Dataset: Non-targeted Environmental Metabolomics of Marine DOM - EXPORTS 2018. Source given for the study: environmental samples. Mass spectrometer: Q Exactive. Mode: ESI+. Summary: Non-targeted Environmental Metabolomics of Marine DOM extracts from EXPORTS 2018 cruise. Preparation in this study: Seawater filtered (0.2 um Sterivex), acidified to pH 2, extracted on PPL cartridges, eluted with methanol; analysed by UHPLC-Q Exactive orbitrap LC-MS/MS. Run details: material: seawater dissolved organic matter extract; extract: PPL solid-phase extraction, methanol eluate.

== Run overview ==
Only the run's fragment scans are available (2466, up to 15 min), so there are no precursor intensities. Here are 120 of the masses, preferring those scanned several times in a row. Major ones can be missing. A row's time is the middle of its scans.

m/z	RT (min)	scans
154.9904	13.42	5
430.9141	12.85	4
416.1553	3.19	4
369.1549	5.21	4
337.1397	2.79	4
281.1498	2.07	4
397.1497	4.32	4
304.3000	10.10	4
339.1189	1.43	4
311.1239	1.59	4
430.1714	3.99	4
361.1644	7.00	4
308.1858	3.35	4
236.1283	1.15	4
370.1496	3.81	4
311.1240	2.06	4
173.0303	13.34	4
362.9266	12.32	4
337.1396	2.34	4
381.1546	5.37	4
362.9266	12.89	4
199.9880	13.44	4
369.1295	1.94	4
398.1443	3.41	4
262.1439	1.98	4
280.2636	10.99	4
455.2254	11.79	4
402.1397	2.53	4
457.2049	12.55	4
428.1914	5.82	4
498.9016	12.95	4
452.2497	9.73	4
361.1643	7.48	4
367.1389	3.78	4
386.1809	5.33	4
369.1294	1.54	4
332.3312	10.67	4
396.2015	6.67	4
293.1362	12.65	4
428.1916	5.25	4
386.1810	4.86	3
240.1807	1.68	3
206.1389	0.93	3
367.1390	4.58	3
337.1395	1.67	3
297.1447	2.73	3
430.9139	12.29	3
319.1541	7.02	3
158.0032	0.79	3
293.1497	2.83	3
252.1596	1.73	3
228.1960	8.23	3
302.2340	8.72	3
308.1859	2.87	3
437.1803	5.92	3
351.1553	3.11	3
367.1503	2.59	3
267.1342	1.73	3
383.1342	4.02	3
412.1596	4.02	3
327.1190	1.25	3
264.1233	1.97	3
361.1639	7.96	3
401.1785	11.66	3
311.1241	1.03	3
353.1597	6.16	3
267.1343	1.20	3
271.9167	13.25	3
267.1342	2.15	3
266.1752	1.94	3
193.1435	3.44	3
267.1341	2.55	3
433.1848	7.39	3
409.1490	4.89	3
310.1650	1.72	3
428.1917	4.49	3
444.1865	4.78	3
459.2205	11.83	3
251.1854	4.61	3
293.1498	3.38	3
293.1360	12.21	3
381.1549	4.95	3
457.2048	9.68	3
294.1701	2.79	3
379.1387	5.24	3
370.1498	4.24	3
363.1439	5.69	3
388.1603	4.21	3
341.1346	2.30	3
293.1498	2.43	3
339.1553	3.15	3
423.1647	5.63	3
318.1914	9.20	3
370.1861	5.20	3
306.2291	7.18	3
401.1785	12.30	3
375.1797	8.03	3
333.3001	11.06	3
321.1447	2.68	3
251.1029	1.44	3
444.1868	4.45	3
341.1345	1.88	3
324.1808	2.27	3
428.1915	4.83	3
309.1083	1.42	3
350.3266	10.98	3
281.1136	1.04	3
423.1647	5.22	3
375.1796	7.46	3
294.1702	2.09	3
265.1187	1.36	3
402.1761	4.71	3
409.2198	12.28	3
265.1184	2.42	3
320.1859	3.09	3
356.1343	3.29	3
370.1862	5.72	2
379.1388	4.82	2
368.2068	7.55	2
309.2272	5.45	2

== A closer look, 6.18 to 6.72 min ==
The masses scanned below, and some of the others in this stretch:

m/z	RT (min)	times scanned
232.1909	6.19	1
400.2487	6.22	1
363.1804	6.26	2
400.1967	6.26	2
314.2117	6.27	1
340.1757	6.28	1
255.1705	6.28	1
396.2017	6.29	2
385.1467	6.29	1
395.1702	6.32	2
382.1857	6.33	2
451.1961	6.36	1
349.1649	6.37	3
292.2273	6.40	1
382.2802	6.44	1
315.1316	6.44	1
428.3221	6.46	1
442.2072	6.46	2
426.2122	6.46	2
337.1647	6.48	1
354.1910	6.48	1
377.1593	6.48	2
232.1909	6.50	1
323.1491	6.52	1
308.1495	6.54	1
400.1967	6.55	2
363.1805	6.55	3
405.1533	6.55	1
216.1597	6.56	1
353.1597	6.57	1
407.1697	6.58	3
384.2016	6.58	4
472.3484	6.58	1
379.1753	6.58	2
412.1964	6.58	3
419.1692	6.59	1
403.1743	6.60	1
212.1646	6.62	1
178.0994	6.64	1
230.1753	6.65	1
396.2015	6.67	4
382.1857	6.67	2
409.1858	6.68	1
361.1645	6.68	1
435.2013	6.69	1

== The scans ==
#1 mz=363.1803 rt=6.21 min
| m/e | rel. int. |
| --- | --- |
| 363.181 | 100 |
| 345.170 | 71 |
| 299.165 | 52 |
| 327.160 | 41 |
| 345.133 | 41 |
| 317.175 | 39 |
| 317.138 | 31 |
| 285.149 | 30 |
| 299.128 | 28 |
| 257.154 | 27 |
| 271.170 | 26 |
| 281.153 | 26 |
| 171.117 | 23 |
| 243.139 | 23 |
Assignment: Composition C20H27O6+; not identified further.
Annotated peaks:
- m/z 363.181 C20H27O6+ precursor
- m/z 345.170 C20H25O5+ (H2O lost)
- m/z 327.160 C20H23O4+ (2 H2O lost)
- m/z 317.175 C19H25O4+ (CH2O2 lost)
- m/z 317.138 C18H21O5+ (C2H6O lost)
- m/z 299.165 C19H23O3+ (CH2O2 + H2O lost)
- m/z 299.128 C18H19O4+
- m/z 285.149 C18H21O3+ (C2H6O3 lost)
- m/z 281.153 C19H21O2+
- m/z 271.170 C18H23O2+ (C2H4O4 lost)
- m/z 257.154 C17H21O2+ (C3H6O4 lost)
- m/z 243.139 C16H19O2+ (C4H8O4 lost)
- m/z 171.117 C13H15+ (C7H12O6 lost)

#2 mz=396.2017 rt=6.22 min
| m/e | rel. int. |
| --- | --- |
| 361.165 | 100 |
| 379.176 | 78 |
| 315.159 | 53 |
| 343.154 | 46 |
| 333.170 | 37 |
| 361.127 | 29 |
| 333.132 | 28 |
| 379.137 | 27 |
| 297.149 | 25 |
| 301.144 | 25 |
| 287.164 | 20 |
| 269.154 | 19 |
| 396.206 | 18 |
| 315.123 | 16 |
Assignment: C20H30NO7+; most likely C20H26O7 as [M+NH4]+. No structure assigned.
Annotated peaks:
- m/z 396.206 C20H30NO7+ precursor
- m/z 379.176 C20H27O7+ (NH3 lost)
- m/z 361.165 C20H25O6+ (H2O + NH3 lost)
- m/z 343.154 C20H23O5+ (2 H2O + NH3 lost)
- m/z 333.170 C19H25O5+ (CH5NO2 lost)
- m/z 315.159 C19H23O4+
- m/z 315.123 C18H19O5+
- m/z 301.144 C18H21O4+
- m/z 297.149 C19H21O3+
- m/z 287.164 C18H23O3+ (C2H7NO4 lost)
- m/z 269.154 C18H21O2+

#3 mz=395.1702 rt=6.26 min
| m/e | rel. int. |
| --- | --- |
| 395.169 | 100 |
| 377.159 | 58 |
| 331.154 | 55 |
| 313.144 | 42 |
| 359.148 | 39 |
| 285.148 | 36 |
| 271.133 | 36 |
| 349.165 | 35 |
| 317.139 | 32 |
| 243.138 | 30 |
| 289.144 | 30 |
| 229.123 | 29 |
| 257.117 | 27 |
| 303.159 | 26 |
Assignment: Composition C20H27O8+; not identified further.
Annotated peaks:
- m/z 395.169 C20H27O8+ precursor
- m/z 377.159 C20H25O7+ (H2O lost)
- m/z 349.165 C19H25O6+ (CH2O2 lost)
- m/z 331.154 C19H23O5+ (CH2O2 + H2O lost)
- m/z 317.139 C18H21O5+ (C2H6O3 lost)
- m/z 313.144 C19H21O4+
- m/z 303.159 C18H23O4+ (C2H4O4 lost)
- m/z 289.144 C17H21O4+ (C3H6O4 lost)
- m/z 285.148 C18H21O3+ (C2H6O5 lost)
- m/z 271.133 C17H19O3+ (C3H8O5 lost)
- m/z 257.117 C16H17O3+ (C4H10O5 lost)
- m/z 243.138 C16H19O2+ (C4H8O6 lost)
- m/z 229.123 C15H17O2+ (C5H10O6 lost)

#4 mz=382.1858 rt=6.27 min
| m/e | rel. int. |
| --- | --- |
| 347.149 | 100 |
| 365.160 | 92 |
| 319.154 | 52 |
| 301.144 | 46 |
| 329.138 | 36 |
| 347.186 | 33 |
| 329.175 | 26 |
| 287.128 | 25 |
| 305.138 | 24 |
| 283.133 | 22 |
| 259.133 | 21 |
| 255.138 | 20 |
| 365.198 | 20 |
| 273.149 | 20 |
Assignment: C19H28NO7+; most likely C19H24O7 as [M+NH4]+. No structure assigned.
Annotated peaks:
- m/z 365.160 C19H25O7+ (NH3 lost)
- m/z 347.149 C19H23O6+ (H2O + NH3 lost)
- m/z 329.138 C19H21O5+ (2 H2O + NH3 lost)
- m/z 319.154 C18H23O5+ (CH5NO2 lost)
- m/z 305.138 C17H21O5+ (C2H7NO2 lost)
- m/z 301.144 C18H21O4+
- m/z 287.128 C17H19O4+
- m/z 283.133 C18H19O3+
- m/z 273.149 C17H21O3+ (C2H7NO4 lost)
- m/z 259.133 C16H19O3+ (C3H9NO4 lost)
- m/z 255.138 C17H19O2+

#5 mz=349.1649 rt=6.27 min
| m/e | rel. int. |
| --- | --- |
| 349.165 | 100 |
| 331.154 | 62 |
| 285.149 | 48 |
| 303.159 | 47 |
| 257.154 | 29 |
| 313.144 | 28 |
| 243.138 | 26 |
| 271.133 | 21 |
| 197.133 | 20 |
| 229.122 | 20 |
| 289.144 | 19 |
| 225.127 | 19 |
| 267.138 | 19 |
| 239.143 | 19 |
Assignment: Composition C19H25O6+; not identified further.
Annotated peaks:
- m/z 349.165 C19H25O6+ precursor
- m/z 331.154 C19H23O5+ (H2O lost)
- m/z 313.144 C19H21O4+ (2 H2O lost)
- m/z 303.159 C18H23O4+ (CH2O2 lost)
- m/z 289.144 C17H21O4+ (C2H4O2 lost)
- m/z 285.149 C18H21O3+ (CH2O2 + H2O lost)
- m/z 271.133 C17H19O3+ (C2H6O3 lost)
- m/z 267.138 C18H19O2+
- m/z 257.154 C17H21O2+ (C2H4O4 lost)
- m/z 243.138 C16H19O2+ (C3H6O4 lost)
- m/z 239.143 C17H19O+ (C2H6O5 lost)
- m/z 229.122 C15H17O2+ (C4H8O4 lost)
- m/z 225.127 C16H17O+ (C3H8O5 lost)
- m/z 197.133 C15H17+ (C4H8O6 lost)

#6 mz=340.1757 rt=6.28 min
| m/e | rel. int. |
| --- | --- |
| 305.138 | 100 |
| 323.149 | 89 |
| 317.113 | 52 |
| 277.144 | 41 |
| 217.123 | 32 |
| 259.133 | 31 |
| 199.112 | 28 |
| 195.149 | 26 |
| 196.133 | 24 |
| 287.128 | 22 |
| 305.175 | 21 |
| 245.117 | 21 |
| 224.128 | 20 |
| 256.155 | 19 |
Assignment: Composition C17H26NO6+; not identified further.
Annotated peaks:
- m/z 323.149 C17H23O6+ (NH3 lost)
- m/z 305.138 C17H21O5+ (H2O + NH3 lost)
- m/z 287.128 C17H19O4+ (2 H2O + NH3 lost)
- m/z 277.144 C16H21O4+ (CH5NO2 lost)
- m/z 259.133 C16H19O3+
- m/z 256.155 C13H22NO4+ (C4H4O2 lost)
- m/z 245.117 C15H17O3+
- m/z 224.128 C12H18NO3+ (C5H8O3 lost)
- m/z 217.123 C14H17O2+ (C3H9NO4 lost)
- m/z 199.112 C14H15O+
- m/z 196.133 C11H18NO2+ (C6H8O4 lost)

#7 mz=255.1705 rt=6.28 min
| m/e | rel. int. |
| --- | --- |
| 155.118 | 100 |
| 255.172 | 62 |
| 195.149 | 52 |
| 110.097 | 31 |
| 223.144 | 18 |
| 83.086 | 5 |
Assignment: C13H23N2O3+; most likely C13H22N2O3 as [M+H]+. No structure assigned.
Annotated peaks:
- m/z 255.172 C13H23N2O3+ precursor
- m/z 223.144 C12H19N2O2+ (CH4O lost)
- m/z 195.149 C11H19N2O+ (C2H4O2 lost)
- m/z 155.118 C8H15N2O+ (C5H8O2 lost)
- m/z 110.097 C7H12N+ (C6H11NO3 lost)
- m/z 83.086 C6H11+ (C7H12N2O3 lost)

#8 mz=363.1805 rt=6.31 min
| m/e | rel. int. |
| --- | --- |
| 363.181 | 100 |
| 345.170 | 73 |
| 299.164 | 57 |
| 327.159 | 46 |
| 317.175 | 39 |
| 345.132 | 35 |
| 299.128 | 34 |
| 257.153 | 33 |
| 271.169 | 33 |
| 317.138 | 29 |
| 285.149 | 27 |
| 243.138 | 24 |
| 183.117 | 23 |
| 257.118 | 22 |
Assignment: Composition C20H27O6+; not identified further.
Annotated peaks:
- m/z 363.181 C20H27O6+ precursor
- m/z 345.170 C20H25O5+ (H2O lost)
- m/z 327.159 C20H23O4+ (2 H2O lost)
- m/z 317.175 C19H25O4+ (CH2O2 lost)
- m/z 317.138 C18H21O5+ (C2H6O lost)
- m/z 299.164 C19H23O3+ (CH2O2 + H2O lost)
- m/z 299.128 C18H19O4+
- m/z 285.149 C18H21O3+ (C2H6O3 lost)
- m/z 271.169 C18H23O2+ (C2H4O4 lost)
- m/z 257.153 C17H21O2+ (C3H6O4 lost)
- m/z 257.118 C16H17O3+ (C4H10O3 lost)
- m/z 243.138 C16H19O2+ (C4H8O4 lost)
- m/z 183.117 C14H15+ (C6H12O6 lost)

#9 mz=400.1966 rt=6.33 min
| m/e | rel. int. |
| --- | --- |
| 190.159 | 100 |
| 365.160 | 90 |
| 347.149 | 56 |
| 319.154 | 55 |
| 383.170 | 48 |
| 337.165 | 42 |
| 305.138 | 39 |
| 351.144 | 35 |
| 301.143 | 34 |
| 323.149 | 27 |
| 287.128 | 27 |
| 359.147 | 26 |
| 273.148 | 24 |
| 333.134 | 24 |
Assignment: Composition C19H30NO8+; not identified further.
Annotated peaks:
- m/z 383.170 C19H27O8+ (NH3 lost)
- m/z 365.160 C19H25O7+ (H2O + NH3 lost)
- m/z 351.144 C18H23O7+
- m/z 347.149 C19H23O6+ (2 H2O + NH3 lost)
- m/z 337.165 C18H25O6+ (CH5NO2 lost)
- m/z 333.134 C18H21O6+
- m/z 323.149 C17H23O6+ (C2H7NO2 lost)
- m/z 319.154 C18H23O5+
- m/z 305.138 C17H21O5+
- m/z 301.143 C18H21O4+
- m/z 287.128 C17H19O4+
- m/z 273.148 C17H21O3+
- m/z 190.159 C13H20N+

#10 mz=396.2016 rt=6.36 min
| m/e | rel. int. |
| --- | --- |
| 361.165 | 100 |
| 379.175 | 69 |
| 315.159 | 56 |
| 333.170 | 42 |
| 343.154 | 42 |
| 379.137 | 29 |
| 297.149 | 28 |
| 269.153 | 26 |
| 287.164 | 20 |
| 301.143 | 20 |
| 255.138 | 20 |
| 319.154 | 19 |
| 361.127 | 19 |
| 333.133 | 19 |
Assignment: C20H30NO7+; most likely C20H26O7 as [M+NH4]+. No structure assigned.
Annotated peaks:
- m/z 379.175 C20H27O7+ (NH3 lost)
- m/z 361.165 C20H25O6+ (H2O + NH3 lost)
- m/z 343.154 C20H23O5+ (2 H2O + NH3 lost)
- m/z 333.170 C19H25O5+ (CH5NO2 lost)
- m/z 333.133 C18H21O6+
- m/z 319.154 C18H23O5+ (C2H7NO2 lost)
- m/z 315.159 C19H23O4+
- m/z 301.143 C18H21O4+
- m/z 297.149 C19H21O3+
- m/z 287.164 C18H23O3+ (C2H7NO4 lost)
- m/z 269.153 C18H21O2+
- m/z 255.138 C17H19O2+

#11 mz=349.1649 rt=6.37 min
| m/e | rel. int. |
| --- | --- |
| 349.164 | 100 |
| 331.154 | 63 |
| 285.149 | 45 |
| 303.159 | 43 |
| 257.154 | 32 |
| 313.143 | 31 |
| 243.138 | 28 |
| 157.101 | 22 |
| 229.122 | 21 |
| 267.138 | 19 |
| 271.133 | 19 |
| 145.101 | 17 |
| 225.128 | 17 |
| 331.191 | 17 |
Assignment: Composition C19H25O6+; not identified further.
Annotated peaks:
- m/z 349.164 C19H25O6+ precursor
- m/z 331.154 C19H23O5+ (H2O lost)
- m/z 313.143 C19H21O4+ (2 H2O lost)
- m/z 303.159 C18H23O4+ (CH2O2 lost)
- m/z 285.149 C18H21O3+ (CH2O2 + H2O lost)
- m/z 271.133 C17H19O3+ (C2H6O3 lost)
- m/z 267.138 C18H19O2+
- m/z 257.154 C17H21O2+ (C2H4O4 lost)
- m/z 243.138 C16H19O2+ (C3H6O4 lost)
- m/z 229.122 C15H17O2+ (C4H8O4 lost)
- m/z 225.128 C16H17O+ (C3H8O5 lost)
- m/z 157.101 C12H13+ (C7H12O6 lost)
- m/z 145.101 C11H13+

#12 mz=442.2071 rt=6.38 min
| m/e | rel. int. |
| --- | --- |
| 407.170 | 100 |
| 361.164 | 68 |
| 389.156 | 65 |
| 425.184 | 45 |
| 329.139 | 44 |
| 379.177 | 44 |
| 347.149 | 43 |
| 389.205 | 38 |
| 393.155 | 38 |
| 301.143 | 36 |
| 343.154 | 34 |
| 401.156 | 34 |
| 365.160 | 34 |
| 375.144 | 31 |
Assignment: Composition C21H32NO9+; not identified further.
Annotated peaks:
- m/z 407.170 C21H27O8+ (H2O + NH3 lost)
- m/z 393.155 C20H25O8+
- m/z 389.205 C18H31NO8+•
- m/z 375.144 C20H23O7+
- m/z 365.160 C19H25O7+ (C2H7NO2 lost)
- m/z 361.164 C20H25O6+
- m/z 347.149 C19H23O6+
- m/z 343.154 C20H23O5+
- m/z 329.139 C19H21O5+
- m/z 301.143 C18H21O4+

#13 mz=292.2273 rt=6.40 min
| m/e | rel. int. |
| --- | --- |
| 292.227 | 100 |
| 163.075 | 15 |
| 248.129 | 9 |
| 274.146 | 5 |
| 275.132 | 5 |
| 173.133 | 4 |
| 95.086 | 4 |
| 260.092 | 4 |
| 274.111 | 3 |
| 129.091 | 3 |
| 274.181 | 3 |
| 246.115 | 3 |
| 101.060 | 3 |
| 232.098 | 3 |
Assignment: Tentative composition C18H30NO2+.

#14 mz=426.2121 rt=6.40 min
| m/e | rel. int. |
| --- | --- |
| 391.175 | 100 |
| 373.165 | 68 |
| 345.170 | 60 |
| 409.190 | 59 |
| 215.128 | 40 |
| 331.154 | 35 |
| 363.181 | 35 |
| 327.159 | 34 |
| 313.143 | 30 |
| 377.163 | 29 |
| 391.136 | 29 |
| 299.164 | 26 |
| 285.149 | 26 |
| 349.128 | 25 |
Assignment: C21H32NO8+; most likely C21H28O8 as [M+NH4]+. No structure assigned.
Annotated peaks:
- m/z 391.175 C21H27O7+ (H2O + NH3 lost)
- m/z 373.165 C21H25O6+ (2 H2O + NH3 lost)
- m/z 363.181 C20H27O6+ (CH5NO2 lost)
- m/z 349.128 C18H21O7+
- m/z 345.170 C20H25O5+
- m/z 331.154 C19H23O5+
- m/z 327.159 C20H23O4+
- m/z 313.143 C19H21O4+
- m/z 299.164 C19H23O3+
- m/z 285.149 C18H21O3+
- m/z 215.128 C11H19O4+

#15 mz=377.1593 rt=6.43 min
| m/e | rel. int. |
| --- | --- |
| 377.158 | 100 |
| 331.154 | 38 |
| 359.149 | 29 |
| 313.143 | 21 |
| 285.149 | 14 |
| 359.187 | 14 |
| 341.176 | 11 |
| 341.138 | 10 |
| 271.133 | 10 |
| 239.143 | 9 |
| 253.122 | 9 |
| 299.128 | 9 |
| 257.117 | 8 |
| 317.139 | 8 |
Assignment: Composition C20H25O7+; not identified further.
Annotated peaks:
- m/z 377.158 C20H25O7+ precursor
- m/z 359.149 C20H23O6+ (H2O lost)
- m/z 341.138 C20H21O5+ (2 H2O lost)
- m/z 331.154 C19H23O5+ (CH2O2 lost)
- m/z 317.139 C18H21O5+ (C2H4O2 lost)
- m/z 313.143 C19H21O4+ (CH2O2 + H2O lost)
- m/z 299.128 C18H19O4+ (C2H6O3 lost)
- m/z 285.149 C18H21O3+ (C2H4O4 lost)
- m/z 271.133 C17H19O3+ (C3H6O4 lost)
- m/z 257.117 C16H17O3+ (C4H8O4 lost)
- m/z 253.122 C17H17O2+ (C3H8O5 lost)
- m/z 239.143 C17H19O+ (C3H6O6 lost)

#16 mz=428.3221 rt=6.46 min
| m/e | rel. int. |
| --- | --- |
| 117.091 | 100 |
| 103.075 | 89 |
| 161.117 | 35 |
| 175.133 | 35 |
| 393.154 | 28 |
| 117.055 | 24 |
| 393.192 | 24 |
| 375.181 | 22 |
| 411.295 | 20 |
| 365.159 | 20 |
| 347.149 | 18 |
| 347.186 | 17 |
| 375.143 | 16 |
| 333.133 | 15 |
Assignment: C20H46NO8+; most likely C20H42O8 as [M+NH4]+. No structure assigned. A better scan would help confirm this.
Annotated peaks:
- m/z 411.295 C20H43O8+ (NH3 lost)
- m/z 175.133 C9H19O3+
- m/z 161.117 C8H17O3+
- m/z 117.091 C6H13O2+
- m/z 117.055 C5H9O3+
- m/z 103.075 C5H11O2+

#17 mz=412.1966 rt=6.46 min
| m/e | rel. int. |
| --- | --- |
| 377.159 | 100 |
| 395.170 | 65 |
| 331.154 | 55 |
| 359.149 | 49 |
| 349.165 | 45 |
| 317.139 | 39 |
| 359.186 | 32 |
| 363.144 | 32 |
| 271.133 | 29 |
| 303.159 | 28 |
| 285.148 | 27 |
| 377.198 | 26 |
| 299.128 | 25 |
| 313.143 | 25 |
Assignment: C20H30NO8+; most likely C20H26O8 as [M+NH4]+. No structure assigned.
Annotated peaks:
- m/z 395.170 C20H27O8+ (NH3 lost)
- m/z 377.159 C20H25O7+ (H2O + NH3 lost)
- m/z 363.144 C19H23O7+
- m/z 359.149 C20H23O6+ (2 H2O + NH3 lost)
- m/z 349.165 C19H25O6+ (CH5NO2 lost)
- m/z 331.154 C19H23O5+
- m/z 317.139 C18H21O5+
- m/z 313.143 C19H21O4+
- m/z 303.159 C18H23O4+ (C2H7NO4 lost)
- m/z 299.128 C18H19O4+
- m/z 285.148 C18H21O3+
- m/z 271.133 C17H19O3+

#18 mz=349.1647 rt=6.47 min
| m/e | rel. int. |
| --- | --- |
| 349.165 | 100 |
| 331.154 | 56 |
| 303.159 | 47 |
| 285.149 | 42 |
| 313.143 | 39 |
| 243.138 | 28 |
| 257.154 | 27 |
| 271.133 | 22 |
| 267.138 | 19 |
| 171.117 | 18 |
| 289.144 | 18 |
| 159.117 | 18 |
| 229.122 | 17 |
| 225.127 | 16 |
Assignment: Composition C19H25O6+; not identified further.
Annotated peaks:
- m/z 349.165 C19H25O6+ precursor
- m/z 331.154 C19H23O5+ (H2O lost)
- m/z 313.143 C19H21O4+ (2 H2O lost)
- m/z 303.159 C18H23O4+ (CH2O2 lost)
- m/z 289.144 C17H21O4+ (C2H4O2 lost)
- m/z 285.149 C18H21O3+ (CH2O2 + H2O lost)
- m/z 271.133 C17H19O3+ (C2H6O3 lost)
- m/z 267.138 C18H19O2+
- m/z 257.154 C17H21O2+ (C2H4O4 lost)
- m/z 243.138 C16H19O2+ (C3H6O4 lost)
- m/z 229.122 C15H17O2+ (C4H8O4 lost)
- m/z 225.127 C16H17O+ (C3H8O5 lost)
- m/z 171.117 C13H15+ (C6H10O6 lost)
- m/z 159.117 C12H15+ (C7H10O6 lost)

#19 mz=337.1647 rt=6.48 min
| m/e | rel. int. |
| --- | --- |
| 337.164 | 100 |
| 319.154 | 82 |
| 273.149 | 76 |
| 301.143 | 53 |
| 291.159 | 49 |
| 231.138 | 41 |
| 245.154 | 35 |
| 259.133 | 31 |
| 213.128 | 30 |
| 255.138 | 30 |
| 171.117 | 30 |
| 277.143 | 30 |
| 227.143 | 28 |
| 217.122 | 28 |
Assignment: Composition C18H25O6+; not identified further.
Annotated peaks:
- m/z 337.164 C18H25O6+ precursor
- m/z 319.154 C18H23O5+ (H2O lost)
- m/z 301.143 C18H21O4+ (2 H2O lost)
- m/z 291.159 C17H23O4+ (CH2O2 lost)
- m/z 277.143 C16H21O4+ (C2H4O2 lost)
- m/z 273.149 C17H21O3+ (CH2O2 + H2O lost)
- m/z 259.133 C16H19O3+ (C2H6O3 lost)
- m/z 255.138 C17H19O2+
- m/z 245.154 C16H21O2+ (C2H4O4 lost)
- m/z 231.138 C15H19O2+ (C3H6O4 lost)
- m/z 227.143 C16H19O+ (C2H6O5 lost)
- m/z 217.122 C14H17O2+ (C4H8O4 lost)
- m/z 213.128 C15H17O+ (C3H8O5 lost)
- m/z 171.117 C13H15+ (C5H10O6 lost)

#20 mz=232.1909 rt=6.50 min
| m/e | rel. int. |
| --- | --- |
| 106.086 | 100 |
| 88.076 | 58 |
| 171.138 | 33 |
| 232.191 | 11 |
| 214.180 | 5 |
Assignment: [M+H]+ of C12H25NO3, probably N,N-bis(2-hydroxyethyl)octanamide, CCCCCCCC(=O)N(CCO)CCO. Class: Fatty Acyls.
Chance of each structure for C12H25NO3 [M+H]+:
- N,N-bis(2-hydroxyethyl)octanamide, CCCCCCCC(=O)N(CCO)CCO, p=0.78
- none of these, p=0.22
Annotated peaks:
- m/z 232.191 C12H26NO3+ precursor
- m/z 214.180 C12H24NO2+ (H2O lost)
- m/z 171.138 C10H19O2+ (C2H7NO lost)
- m/z 106.086 C4H12NO2+ (piece *N(CCO)CCO)
- m/z 88.076 C4H10NO+ (C8H16O2 lost)

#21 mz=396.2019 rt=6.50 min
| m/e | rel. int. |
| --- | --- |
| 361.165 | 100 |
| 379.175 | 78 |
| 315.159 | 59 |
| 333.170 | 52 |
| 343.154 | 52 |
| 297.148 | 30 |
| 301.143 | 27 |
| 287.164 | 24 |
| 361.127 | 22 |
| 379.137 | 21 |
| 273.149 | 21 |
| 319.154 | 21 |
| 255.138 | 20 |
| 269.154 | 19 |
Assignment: C20H30NO7+; most likely C20H26O7 as [M+NH4]+. No structure assigned.
Annotated peaks:
- m/z 379.175 C20H27O7+ (NH3 lost)
- m/z 361.165 C20H25O6+ (H2O + NH3 lost)
- m/z 343.154 C20H23O5+ (2 H2O + NH3 lost)
- m/z 333.170 C19H25O5+ (CH5NO2 lost)
- m/z 319.154 C18H23O5+ (C2H7NO2 lost)
- m/z 315.159 C19H23O4+
- m/z 301.143 C18H21O4+
- m/z 297.148 C19H21O3+
- m/z 287.164 C18H23O3+ (C2H7NO4 lost)
- m/z 273.149 C17H21O3+ (C3H9NO4 lost)
- m/z 269.154 C18H21O2+
- m/z 255.138 C17H19O2+

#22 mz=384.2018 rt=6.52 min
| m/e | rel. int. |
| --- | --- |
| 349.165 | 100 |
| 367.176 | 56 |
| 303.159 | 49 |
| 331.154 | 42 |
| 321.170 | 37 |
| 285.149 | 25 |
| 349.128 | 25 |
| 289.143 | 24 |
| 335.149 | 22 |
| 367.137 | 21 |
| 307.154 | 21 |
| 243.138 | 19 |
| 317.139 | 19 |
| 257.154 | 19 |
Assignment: C19H30NO7+; most likely C19H26O7 as [M+NH4]+. No structure assigned.
Annotated peaks:
- m/z 367.176 C19H27O7+ (NH3 lost)
- m/z 349.165 C19H25O6+ (H2O + NH3 lost)
- m/z 335.149 C18H23O6+
- m/z 331.154 C19H23O5+ (2 H2O + NH3 lost)
- m/z 321.170 C18H25O5+ (CH5NO2 lost)
- m/z 317.139 C18H21O5+
- m/z 307.154 C17H23O5+ (C2H7NO2 lost)
- m/z 303.159 C18H23O4+
- m/z 289.143 C17H21O4+
- m/z 285.149 C18H21O3+
- m/z 257.154 C17H21O2+
- m/z 243.138 C16H19O2+

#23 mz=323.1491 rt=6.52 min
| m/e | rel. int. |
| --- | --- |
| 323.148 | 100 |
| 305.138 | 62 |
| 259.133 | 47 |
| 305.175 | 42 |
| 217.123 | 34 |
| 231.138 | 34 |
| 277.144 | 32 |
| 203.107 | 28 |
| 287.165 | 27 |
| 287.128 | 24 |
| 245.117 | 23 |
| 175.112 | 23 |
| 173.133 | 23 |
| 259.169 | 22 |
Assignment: C17H23O6+; most likely C17H22O6 as [M+H]+. No structure assigned.
Annotated peaks:
- m/z 323.148 C17H23O6+ precursor
- m/z 305.138 C17H21O5+ (H2O lost)
- m/z 287.128 C17H19O4+ (2 H2O lost)
- m/z 277.144 C16H21O4+ (CH2O2 lost)
- m/z 259.133 C16H19O3+ (CH2O2 + H2O lost)
- m/z 245.117 C15H17O3+ (C2H6O3 lost)
- m/z 231.138 C15H19O2+ (C2H4O4 lost)
- m/z 217.123 C14H17O2+ (C3H6O4 lost)
- m/z 203.107 C13H15O2+ (C4H8O4 lost)
- m/z 175.112 C12H15O+ (C5H8O5 lost)
- m/z 173.133 C13H17+ (C4H6O6 lost)

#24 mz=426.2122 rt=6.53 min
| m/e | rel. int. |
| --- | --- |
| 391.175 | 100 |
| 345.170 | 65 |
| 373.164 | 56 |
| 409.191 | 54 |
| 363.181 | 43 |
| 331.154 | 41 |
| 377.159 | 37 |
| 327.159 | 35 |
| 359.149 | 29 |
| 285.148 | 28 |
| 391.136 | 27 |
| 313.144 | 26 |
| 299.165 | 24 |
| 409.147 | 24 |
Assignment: C21H32NO8+; most likely C21H28O8 as [M+NH4]+. No structure assigned.
Annotated peaks:
- m/z 391.175 C21H27O7+ (H2O + NH3 lost)
- m/z 377.159 C20H25O7+
- m/z 373.164 C21H25O6+ (2 H2O + NH3 lost)
- m/z 363.181 C20H27O6+ (CH5NO2 lost)
- m/z 359.149 C20H23O6+
- m/z 345.170 C20H25O5+
- m/z 331.154 C19H23O5+
- m/z 327.159 C20H23O4+
- m/z 313.144 C19H21O4+
- m/z 299.165 C19H23O3+
- m/z 285.148 C18H21O3+

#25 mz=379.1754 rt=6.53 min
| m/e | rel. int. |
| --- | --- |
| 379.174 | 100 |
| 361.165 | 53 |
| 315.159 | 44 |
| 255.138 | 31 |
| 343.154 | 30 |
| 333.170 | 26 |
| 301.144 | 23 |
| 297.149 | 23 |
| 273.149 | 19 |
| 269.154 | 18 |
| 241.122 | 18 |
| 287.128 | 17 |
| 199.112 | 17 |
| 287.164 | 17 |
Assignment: Composition C20H27O7+; not identified further.
Annotated peaks:
- m/z 379.174 C20H27O7+ precursor
- m/z 361.165 C20H25O6+ (H2O lost)
- m/z 343.154 C20H23O5+ (2 H2O lost)
- m/z 333.170 C19H25O5+ (CH2O2 lost)
- m/z 315.159 C19H23O4+ (CH2O2 + H2O lost)
- m/z 301.144 C18H21O4+ (C2H6O3 lost)
- m/z 297.149 C19H21O3+
- m/z 287.164 C18H23O3+ (C2H4O4 lost)
- m/z 287.128 C17H19O4+ (C3H8O3 lost)
- m/z 273.149 C17H21O3+ (C3H6O4 lost)
- m/z 269.154 C18H21O2+ (C2H6O5 lost)
- m/z 255.138 C17H19O2+ (C3H8O5 lost)
- m/z 241.122 C16H17O2+ (C4H10O5 lost)
- m/z 199.112 C14H15O+ (C6H12O6 lost)

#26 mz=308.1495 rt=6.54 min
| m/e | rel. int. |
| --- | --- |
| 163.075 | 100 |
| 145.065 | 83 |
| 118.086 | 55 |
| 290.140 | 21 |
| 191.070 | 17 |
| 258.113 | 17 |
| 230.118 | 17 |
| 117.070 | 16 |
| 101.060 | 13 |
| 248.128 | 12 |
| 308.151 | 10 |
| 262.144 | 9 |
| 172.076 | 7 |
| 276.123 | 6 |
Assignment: C16H22NO5+; most likely C16H21NO5 as [M+H]+. No structure assigned. Class: Carboxylic acids and derivatives.
Annotated peaks:
- m/z 308.151 C16H22NO5+ precursor
- m/z 290.140 C16H20NO4+ (H2O lost)
- m/z 276.123 C15H18NO4+ (CH4O lost)
- m/z 262.144 C15H20NO3+ (CH2O2 lost)
- m/z 258.113 C15H16NO3+
- m/z 248.128 C14H18NO3+ (C2H4O2 lost)
- m/z 230.118 C14H16NO2+ (C2H6O3 lost)
- m/z 191.070 C11H11O3+ (C5H11NO2 lost)
- m/z 172.076 C11H10NO+ (C5H12O4 lost)
- m/z 163.075 C10H11O2+ (C6H11NO3 lost)
- m/z 145.065 C10H9O+ (C6H13NO4 lost)
- m/z 118.086 C5H12NO2+ (C11H10O3 lost)
- m/z 117.070 C9H9+ (C7H13NO5 lost)
- m/z 101.060 C5H9O2+

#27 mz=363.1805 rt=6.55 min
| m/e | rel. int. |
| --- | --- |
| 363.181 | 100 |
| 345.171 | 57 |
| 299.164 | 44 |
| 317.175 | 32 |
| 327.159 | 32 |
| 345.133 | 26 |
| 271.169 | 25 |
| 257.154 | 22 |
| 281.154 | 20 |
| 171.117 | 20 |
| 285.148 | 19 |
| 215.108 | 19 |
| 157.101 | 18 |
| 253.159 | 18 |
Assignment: Composition C20H27O6+; not identified further.
Annotated peaks:
- m/z 363.181 C20H27O6+ precursor
- m/z 345.171 C20H25O5+ (H2O lost)
- m/z 327.159 C20H23O4+ (2 H2O lost)
- m/z 317.175 C19H25O4+ (CH2O2 lost)
- m/z 299.164 C19H23O3+ (CH2O2 + H2O lost)
- m/z 285.148 C18H21O3+ (C2H6O3 lost)
- m/z 281.154 C19H21O2+
- m/z 271.169 C18H23O2+ (C2H4O4 lost)
- m/z 257.154 C17H21O2+ (C3H6O4 lost)
- m/z 253.159 C18H21O+ (C2H6O5 lost)
- m/z 215.108 C14H15O2+ (C6H12O4 lost)
- m/z 171.117 C13H15+ (C7H12O6 lost)
- m/z 157.101 C12H13+

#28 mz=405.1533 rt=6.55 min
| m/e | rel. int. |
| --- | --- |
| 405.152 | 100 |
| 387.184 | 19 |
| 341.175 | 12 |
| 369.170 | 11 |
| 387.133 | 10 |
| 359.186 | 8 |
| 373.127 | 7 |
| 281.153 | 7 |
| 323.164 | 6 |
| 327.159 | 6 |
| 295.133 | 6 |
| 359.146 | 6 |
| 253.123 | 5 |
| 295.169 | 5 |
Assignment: Probably not a sample metabolite as such: calcium adduct ion, CaC16H31NO6S+.

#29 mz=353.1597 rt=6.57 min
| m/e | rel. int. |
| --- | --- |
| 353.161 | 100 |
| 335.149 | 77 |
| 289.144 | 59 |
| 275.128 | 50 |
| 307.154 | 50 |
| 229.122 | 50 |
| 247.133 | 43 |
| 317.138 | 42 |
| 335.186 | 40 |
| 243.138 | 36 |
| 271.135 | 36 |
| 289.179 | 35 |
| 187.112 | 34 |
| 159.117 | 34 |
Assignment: C18H25O7+; most likely C18H24O7 as [M+H]+. No structure assigned.
Annotated peaks:
- m/z 353.161 C18H25O7+ precursor
- m/z 335.149 C18H23O6+ (H2O lost)
- m/z 317.138 C18H21O5+ (2 H2O lost)
- m/z 307.154 C17H23O5+ (CH2O2 lost)
- m/z 289.144 C17H21O4+ (CH2O2 + H2O lost)
- m/z 275.128 C16H19O4+ (C2H6O3 lost)
- m/z 247.133 C15H19O3+ (C3H6O4 lost)
- m/z 243.138 C16H19O2+ (C2H6O5 lost)
- m/z 229.122 C15H17O2+ (C3H8O5 lost)
- m/z 187.112 C13H15O+ (C5H10O6 lost)
- m/z 159.117 C12H15+ (C6H10O7 lost)

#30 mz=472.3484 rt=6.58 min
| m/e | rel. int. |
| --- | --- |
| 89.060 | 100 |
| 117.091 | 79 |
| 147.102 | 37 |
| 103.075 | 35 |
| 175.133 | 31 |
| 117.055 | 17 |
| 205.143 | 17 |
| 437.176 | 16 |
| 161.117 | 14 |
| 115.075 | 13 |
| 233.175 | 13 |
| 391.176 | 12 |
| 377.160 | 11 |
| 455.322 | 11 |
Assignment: Tentative composition C22H50NO9+.
Annotated peaks:
- m/z 455.322 C22H47O9+ (NH3 lost)
- m/z 233.175 C12H25O4+
- m/z 205.143 C10H21O4+
- m/z 175.133 C9H19O3+
- m/z 161.117 C8H17O3+
- m/z 147.102 C7H15O3+
- m/z 117.091 C6H13O2+
- m/z 117.055 C5H9O3+
- m/z 115.075 C6H11O2+
- m/z 103.075 C5H11O2+
- m/z 89.060 C4H9O2+

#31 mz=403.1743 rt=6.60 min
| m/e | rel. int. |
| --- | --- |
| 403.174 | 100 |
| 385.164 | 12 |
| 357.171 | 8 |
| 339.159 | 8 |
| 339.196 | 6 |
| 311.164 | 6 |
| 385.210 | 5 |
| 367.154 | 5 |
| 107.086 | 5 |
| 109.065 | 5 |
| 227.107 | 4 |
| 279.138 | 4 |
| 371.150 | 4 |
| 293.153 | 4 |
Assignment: Tentative composition C22H27O7+. A better scan would help confirm this.
Annotated peaks:
- m/z 403.174 C22H27O7+ precursor
- m/z 385.164 C22H25O6+ (H2O lost)
- m/z 371.150 C21H23O6+ (CH4O lost)
- m/z 367.154 C22H23O5+ (2 H2O lost)
- m/z 357.171 C21H25O5+ (CH2O2 lost)
- m/z 339.159 C21H23O4+ (CH2O2 + H2O lost)
- m/z 311.164 C20H23O3+ (C2H4O4 lost)
- m/z 293.153 C20H21O2+ (C2H6O5 lost)
- m/z 279.138 C19H19O2+ (C3H8O5 lost)
- m/z 227.107 C15H15O2+ (C7H12O5 lost)
- m/z 109.065 C7H9O+
- m/z 107.086 C8H11+

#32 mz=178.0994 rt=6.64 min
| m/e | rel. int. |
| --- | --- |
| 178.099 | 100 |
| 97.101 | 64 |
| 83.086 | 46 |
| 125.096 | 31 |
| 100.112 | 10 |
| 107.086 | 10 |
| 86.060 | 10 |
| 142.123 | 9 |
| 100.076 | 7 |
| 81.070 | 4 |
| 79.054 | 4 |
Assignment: [M+H]+ of C8H16ClNO; best candidate, uncertain: 8-chlorooctanamide, NC(=O)CCCCCCCCl.
Chance of each structure for C8H16ClNO [M+H]+:
- 8-chlorooctanamide, NC(=O)CCCCCCCCl, p=0.64
- none of these, p=0.36
Annotated peaks:
- m/z 178.099 C8H17ClNO+ precursor
- m/z 142.123 C8H16NO+ (HCl lost)
- m/z 100.112 C6H14N+ (C2H3ClO lost)
- m/z 100.076 C5H10NO+ (C3H7Cl lost)
- m/z 97.101 C7H13+ (CH4ClNO lost)
- m/z 86.060 C4H8NO+ (C4H9Cl lost)
- m/z 83.086 C6H11+ (C2H6ClNO lost)
- m/z 81.070 C6H9+
- m/z 79.054 C6H7+

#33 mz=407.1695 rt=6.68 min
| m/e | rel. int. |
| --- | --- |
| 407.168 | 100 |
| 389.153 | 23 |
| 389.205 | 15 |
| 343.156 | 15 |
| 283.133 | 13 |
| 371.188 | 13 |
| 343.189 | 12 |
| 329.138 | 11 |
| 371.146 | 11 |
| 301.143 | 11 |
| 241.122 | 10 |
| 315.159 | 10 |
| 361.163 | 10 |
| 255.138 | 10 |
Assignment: C21H27O8+; most likely C21H26O8 as [M+H]+. No structure assigned.
Annotated peaks:
- m/z 407.168 C21H27O8+ precursor
- m/z 329.138 C19H21O5+ (C2H6O3 lost)
- m/z 315.159 C19H23O4+ (C2H4O4 lost)
- m/z 301.143 C18H21O4+ (C3H6O4 lost)
- m/z 283.133 C18H19O3+ (C3H8O5 lost)
- m/z 255.138 C17H19O2+ (C4H8O6 lost)
- m/z 241.122 C16H17O2+ (C5H10O6 lost)

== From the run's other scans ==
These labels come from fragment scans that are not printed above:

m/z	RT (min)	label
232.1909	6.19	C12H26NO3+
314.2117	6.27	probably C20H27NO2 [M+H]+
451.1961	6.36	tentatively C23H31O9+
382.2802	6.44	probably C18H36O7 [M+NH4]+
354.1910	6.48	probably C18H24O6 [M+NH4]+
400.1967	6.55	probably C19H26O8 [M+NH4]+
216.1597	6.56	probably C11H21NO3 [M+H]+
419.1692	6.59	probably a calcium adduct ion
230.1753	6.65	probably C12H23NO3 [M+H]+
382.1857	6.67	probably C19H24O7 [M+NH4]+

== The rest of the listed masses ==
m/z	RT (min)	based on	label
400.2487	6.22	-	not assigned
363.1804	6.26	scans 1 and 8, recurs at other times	C20H27O6+ (perhaps background, or a peak's tail)
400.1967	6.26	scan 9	C19H30NO8+
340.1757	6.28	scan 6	C17H26NO6+
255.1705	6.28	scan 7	probably C13H22N2O3 [M+H]+
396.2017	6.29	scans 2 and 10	probably C20H26O7 [M+NH4]+
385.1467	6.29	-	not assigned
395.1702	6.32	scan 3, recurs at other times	C20H27O8+ (perhaps background, or a peak's tail)
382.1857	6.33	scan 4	probably C19H24O7 [M+NH4]+
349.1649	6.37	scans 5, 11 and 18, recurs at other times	C19H25O6+ (perhaps background, or a peak's tail)
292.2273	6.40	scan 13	tentatively C18H30NO2+
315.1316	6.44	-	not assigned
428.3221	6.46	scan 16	probably C20H42O8 [M+NH4]+
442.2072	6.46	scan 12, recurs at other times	C21H32NO9+ (perhaps background, or a peak's tail)
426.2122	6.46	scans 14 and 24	probably C21H28O8 [M+NH4]+
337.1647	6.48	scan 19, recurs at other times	C18H25O6+ (perhaps background, or a peak's tail)
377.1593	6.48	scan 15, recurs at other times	C20H25O7+ (perhaps background, or a peak's tail)
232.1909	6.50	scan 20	likely N,N-bis(2-hydroxyethyl)octanamide, C12H25NO3 [M+H]+, usually a lab contaminant
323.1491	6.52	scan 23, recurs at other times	probably C17H22O6 [M+H]+ (perhaps background, or a peak's tail)
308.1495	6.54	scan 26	probably C16H21NO5 [M+H]+
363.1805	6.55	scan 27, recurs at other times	C20H27O6+ (perhaps background, or a peak's tail)
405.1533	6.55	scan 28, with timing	probably [M+Na]+ of the molecule that gives 400.1967 (C19H26O8)
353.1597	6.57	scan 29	probably C18H24O7 [M+H]+
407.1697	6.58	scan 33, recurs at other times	probably C21H26O8 [M+H]+ (perhaps background, or a peak's tail)
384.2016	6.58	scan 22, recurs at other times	probably C19H26O7 [M+NH4]+ (perhaps background, or a peak's tail)
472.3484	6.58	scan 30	tentatively C22H50NO9+
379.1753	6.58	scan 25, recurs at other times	C20H27O7+ (perhaps background, or a peak's tail)
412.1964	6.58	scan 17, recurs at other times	probably C20H26O8 [M+NH4]+ (perhaps background, or a peak's tail)
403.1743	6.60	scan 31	tentatively C22H27O7+
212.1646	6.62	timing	probably [M+H-H2O]+ of the molecule that gives 230.1753 (C12H23NO3)
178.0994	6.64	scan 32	tentatively 8-chlorooctanamide, C8H16ClNO [M+H]+
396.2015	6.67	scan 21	probably C20H26O7 [M+NH4]+
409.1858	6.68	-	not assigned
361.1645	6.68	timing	probably [M+H-H2O]+ of the molecule that gives 396.2015 (C20H26O7)
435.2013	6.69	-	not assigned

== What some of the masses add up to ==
- At 6.55 min, 2 masses probably come from one molecule, C19H26O8: 400.1967 [M+NH4]+ and 405.1533 [M+Na]+.
- At 6.65 min, 2 masses probably come from one molecule, C12H23NO3: 230.1753 [M+H]+ and 212.1646 [M+H-H2O]+.
- At 6.67 min, 2 masses probably come from one molecule, C20H26O7: 396.2015 [M+NH4]+ and 361.1645 [M+H-H2O]+.